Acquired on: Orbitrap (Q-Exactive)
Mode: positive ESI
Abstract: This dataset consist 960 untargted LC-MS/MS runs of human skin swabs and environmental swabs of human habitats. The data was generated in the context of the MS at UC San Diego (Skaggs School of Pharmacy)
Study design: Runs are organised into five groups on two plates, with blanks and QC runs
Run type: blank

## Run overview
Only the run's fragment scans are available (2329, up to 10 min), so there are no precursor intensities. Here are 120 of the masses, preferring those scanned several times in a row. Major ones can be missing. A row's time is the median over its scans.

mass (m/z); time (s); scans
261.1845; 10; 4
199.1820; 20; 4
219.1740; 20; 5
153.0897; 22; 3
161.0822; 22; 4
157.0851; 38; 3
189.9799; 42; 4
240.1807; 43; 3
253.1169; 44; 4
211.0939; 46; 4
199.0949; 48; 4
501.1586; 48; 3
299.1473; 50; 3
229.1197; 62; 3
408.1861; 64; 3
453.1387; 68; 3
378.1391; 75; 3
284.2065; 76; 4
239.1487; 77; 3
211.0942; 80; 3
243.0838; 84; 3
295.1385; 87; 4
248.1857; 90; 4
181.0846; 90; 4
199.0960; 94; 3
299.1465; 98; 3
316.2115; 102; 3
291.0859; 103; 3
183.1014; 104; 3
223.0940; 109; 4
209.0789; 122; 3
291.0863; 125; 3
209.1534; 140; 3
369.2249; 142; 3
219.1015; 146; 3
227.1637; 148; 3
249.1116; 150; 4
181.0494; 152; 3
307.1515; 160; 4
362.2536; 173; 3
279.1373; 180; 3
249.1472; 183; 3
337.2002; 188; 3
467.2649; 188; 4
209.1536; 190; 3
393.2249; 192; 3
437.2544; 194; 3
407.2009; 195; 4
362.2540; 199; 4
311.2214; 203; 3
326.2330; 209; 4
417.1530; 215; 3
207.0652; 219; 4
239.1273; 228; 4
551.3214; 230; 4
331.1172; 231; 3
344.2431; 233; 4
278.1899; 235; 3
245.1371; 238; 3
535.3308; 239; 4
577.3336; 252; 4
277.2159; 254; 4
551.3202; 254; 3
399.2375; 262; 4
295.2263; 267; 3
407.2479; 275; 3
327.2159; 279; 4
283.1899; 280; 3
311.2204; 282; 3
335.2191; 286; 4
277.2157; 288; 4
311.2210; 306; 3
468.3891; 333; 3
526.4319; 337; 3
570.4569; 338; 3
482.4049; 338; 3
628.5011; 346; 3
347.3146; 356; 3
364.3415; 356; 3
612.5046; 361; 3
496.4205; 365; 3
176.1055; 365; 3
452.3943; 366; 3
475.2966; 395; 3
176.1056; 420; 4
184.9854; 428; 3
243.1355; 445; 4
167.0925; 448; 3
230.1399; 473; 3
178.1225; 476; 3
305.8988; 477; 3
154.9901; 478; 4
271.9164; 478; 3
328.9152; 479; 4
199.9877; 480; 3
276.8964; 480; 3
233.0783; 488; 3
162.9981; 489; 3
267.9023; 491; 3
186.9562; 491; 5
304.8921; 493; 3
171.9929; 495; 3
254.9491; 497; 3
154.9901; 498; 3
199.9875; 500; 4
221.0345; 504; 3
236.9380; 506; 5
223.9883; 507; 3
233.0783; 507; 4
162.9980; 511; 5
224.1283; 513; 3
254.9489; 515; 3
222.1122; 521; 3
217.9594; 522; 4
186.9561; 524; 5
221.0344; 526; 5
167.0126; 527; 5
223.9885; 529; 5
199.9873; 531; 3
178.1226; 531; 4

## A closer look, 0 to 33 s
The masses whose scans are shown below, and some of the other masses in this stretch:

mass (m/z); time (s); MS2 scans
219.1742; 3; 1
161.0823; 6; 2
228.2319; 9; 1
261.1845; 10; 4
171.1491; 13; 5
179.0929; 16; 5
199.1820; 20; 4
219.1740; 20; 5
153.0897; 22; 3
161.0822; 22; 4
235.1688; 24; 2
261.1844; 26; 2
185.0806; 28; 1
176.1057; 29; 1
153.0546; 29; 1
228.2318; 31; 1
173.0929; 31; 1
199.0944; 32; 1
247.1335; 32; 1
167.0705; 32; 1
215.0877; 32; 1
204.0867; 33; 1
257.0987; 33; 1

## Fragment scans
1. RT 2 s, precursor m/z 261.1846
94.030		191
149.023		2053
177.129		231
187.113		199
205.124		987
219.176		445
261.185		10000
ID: Ion formula probably C17H25O2+. This spectrum alone may not be enough to confirm it.

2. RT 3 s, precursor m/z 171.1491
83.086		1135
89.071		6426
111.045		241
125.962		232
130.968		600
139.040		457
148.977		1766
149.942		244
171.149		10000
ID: C9H19N2O+; most likely C9H18N2O as [M+H]+. No structure assigned.
Peak assignments: 171.149 precursor | 89.071 C3H9N2O+ (loss of C6H10) | 83.086 C6H11+ (loss of C3H8N2O)
Candidates for C9H18N2O [M+H]+, with the chance of each: 3-Cyclohexyl-1,1-dimethylurea, CN(C)C(=O)NC1CCCCC1, p=0.24 | 1-Cyclohexyl-3-ethylurea, CCNC(=O)NC1CCCCC1, p=0.05 | something else, p=0.71

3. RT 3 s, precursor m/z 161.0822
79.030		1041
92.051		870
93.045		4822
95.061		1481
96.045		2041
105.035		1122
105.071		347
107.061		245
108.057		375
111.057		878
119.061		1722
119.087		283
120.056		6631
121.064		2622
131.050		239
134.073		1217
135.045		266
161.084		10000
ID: Precursor loses HCN to 134.073. Fragments with one fitting formula: 120.056 C6H6N3+, 119.061 C7H7N2+, 96.045 C5H6NO+, 93.045 C5H5N2+.

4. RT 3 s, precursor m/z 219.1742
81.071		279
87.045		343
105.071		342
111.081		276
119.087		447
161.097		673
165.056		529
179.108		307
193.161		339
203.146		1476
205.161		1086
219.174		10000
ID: Ion formula probably C15H23O+.

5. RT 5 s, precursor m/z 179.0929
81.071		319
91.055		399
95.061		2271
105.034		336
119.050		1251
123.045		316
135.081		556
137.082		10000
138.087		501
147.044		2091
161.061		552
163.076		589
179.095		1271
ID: Ion formula probably C8H11N4O+. A better scan would help confirm this.
Peak assignments: 179.095 precursor | 137.082 C6H9N4+ (loss of C2H2O) | 95.061 C5H7N2+ (loss of C3H4N2O)

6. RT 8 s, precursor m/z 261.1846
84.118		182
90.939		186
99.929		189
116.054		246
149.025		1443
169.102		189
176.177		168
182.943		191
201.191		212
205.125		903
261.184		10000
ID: Ion formula probably C17H25O2+. A better scan would help confirm this.

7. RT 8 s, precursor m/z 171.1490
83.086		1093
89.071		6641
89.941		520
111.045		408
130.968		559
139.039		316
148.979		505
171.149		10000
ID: C9H19N2O+; most likely C9H18N2O as [M+H]+. No structure assigned.
Peak assignments: 171.149 precursor | 89.071 C3H9N2O+ (loss of C6H10) | 83.086 C6H11+ (loss of C3H8N2O)
Candidates for C9H18N2O [M+H]+, with the chance of each: 3-Cyclohexyl-1,1-dimethylurea, CN(C)C(=O)NC1CCCCC1, p=0.25 | 1-Cyclohexyl-3-ethylurea, CCNC(=O)NC1CCCCC1, p=0.05 | something else, p=0.70

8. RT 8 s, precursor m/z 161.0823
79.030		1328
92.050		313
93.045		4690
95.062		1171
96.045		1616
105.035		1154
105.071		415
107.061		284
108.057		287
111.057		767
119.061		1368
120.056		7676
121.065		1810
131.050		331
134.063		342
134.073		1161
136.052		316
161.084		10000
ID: Precursor loses HCN to 134.073. Fragments with one fitting formula: 120.056 C6H6N3+, 119.061 C7H7N2+, 96.045 C5H6NO+, 93.045 C5H5N2+, 79.030 C4H3N2+. Formula candidates: C8H9N4+, score 0.26.

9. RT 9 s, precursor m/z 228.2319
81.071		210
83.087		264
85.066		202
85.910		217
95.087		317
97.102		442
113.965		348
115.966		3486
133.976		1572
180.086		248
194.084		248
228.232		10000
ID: Ion formula C14H30NO+; adduct and structure open. A better scan would help confirm this.

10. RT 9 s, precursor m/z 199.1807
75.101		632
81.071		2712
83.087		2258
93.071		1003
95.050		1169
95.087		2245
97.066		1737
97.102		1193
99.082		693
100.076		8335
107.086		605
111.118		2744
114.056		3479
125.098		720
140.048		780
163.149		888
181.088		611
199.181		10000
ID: Ion formula probably C11H23N2O+. Another ion of the same compound would help confirm this.

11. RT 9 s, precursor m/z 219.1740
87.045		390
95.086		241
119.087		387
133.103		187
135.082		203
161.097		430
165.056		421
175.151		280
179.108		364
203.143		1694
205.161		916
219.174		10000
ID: Ion formula C15H23O+; adduct and structure open.

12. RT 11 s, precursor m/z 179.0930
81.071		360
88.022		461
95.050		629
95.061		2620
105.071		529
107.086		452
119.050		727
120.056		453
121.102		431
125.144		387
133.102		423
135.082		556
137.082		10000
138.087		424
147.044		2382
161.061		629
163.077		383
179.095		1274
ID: Ion formula probably C8H11N4O+. A better scan would help confirm this.
Peak assignments: 179.095 precursor | 147.044 C7H5N3O+• | 137.082 C6H9N4+ (loss of C2H2O) | 120.056 C6H6N3+ (loss of C2H5NO) | 95.061 C5H7N2+ (loss of C3H4N2O)

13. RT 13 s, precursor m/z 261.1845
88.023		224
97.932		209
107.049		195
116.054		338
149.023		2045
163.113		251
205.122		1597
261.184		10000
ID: Ion formula probably C17H25O2+. A better scan would help confirm this.

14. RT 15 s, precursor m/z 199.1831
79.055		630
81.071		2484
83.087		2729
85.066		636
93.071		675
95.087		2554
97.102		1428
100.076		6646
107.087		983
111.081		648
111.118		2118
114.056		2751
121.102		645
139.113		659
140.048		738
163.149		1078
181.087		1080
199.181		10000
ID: Fragments with one fitting formula: 111.081 C7H11O+.

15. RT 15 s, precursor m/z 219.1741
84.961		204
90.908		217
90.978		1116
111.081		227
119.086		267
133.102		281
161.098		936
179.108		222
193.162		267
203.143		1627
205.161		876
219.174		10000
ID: Ion formula probably C15H23O+.

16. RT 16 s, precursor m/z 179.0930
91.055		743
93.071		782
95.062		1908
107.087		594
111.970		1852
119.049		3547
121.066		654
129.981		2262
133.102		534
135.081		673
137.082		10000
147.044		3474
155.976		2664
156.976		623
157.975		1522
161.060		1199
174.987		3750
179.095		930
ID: Ion formula probably C8H11N4O+.

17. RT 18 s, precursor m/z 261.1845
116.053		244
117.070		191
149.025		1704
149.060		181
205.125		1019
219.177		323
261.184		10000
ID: Ion formula probably C17H25O2+. A better scan would help confirm this.

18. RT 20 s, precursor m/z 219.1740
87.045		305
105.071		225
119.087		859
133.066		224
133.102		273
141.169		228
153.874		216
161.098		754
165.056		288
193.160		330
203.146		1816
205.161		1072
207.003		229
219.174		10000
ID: Ion formula probably C15H23O+.

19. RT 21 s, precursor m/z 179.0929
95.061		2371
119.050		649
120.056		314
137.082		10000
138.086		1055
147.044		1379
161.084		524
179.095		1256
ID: Ion formula probably C8H11N4O+. A better scan would help confirm this.
Peak assignments: 179.095 precursor | 147.044 C7H5N3O+• | 137.082 C6H9N4+ (loss of C2H2O) | 95.061 C5H7N2+ (loss of C3H4N2O)

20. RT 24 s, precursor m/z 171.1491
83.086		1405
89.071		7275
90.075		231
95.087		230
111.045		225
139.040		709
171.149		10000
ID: C9H19N2O+; most likely C9H18N2O as [M+H]+. No structure assigned.
Peak assignments: 171.149 precursor | 89.071 C3H9N2O+ (loss of C6H10) | 83.086 C6H11+ (loss of C3H8N2O)
Candidates for C9H18N2O [M+H]+, with the chance of each: 3-Cyclohexyl-1,1-dimethylurea, CN(C)C(=O)NC1CCCCC1, p=0.25 | 1-Cyclohexyl-3-ethylurea, CCNC(=O)NC1CCCCC1, p=0.05 | something else, p=0.70

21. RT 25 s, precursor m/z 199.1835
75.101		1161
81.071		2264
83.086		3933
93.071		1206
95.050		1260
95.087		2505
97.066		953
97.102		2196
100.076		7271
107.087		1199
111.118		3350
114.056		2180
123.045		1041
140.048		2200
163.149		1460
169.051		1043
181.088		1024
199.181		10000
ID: No annotation.

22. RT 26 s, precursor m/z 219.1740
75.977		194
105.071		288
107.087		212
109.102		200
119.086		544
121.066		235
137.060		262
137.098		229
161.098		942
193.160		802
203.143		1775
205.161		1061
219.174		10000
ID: Ion formula probably C15H23O+.

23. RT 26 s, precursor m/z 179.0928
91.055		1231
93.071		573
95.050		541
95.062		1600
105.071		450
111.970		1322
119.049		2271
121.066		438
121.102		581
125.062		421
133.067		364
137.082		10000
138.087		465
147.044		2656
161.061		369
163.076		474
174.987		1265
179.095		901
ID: Ion formula probably C8H11N4O+. A better scan would help confirm this.

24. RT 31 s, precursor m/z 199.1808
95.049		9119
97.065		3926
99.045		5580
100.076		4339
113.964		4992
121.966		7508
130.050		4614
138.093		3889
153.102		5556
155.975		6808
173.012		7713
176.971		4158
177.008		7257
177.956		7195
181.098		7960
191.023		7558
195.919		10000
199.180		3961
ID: Fragments with one fitting formula: 100.076 C5H10NO+, 97.065 C6H9O+.

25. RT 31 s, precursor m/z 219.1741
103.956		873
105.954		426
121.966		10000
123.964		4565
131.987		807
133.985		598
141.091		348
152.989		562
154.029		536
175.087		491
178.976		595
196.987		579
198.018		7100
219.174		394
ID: Ion formula probably C15H23O+. A better scan would help confirm this. Some main peaks are unassigned, so the spectrum may be mixed.

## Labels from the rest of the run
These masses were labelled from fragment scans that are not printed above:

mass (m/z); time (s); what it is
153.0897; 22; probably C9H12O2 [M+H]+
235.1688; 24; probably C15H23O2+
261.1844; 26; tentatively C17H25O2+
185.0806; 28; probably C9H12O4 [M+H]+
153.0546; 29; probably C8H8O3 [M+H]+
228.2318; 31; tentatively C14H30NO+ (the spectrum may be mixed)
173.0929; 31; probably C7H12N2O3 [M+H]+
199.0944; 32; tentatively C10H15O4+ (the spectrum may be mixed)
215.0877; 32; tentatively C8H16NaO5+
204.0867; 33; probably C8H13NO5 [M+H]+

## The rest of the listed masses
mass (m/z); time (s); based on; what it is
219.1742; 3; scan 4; tentatively C15H23O+
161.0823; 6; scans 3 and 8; unlabelled
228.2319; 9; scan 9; probably C14H30NO+
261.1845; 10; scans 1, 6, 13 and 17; tentatively C17H25O2+
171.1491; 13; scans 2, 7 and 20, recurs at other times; probably C9H18N2O [M+H]+ (perhaps background, or a peak's tail)
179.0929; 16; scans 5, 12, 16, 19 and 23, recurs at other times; tentatively C8H11N4O+ (perhaps background, or a peak's tail)
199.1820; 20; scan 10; tentatively C11H23N2O+
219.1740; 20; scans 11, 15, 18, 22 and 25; probably C15H23O+
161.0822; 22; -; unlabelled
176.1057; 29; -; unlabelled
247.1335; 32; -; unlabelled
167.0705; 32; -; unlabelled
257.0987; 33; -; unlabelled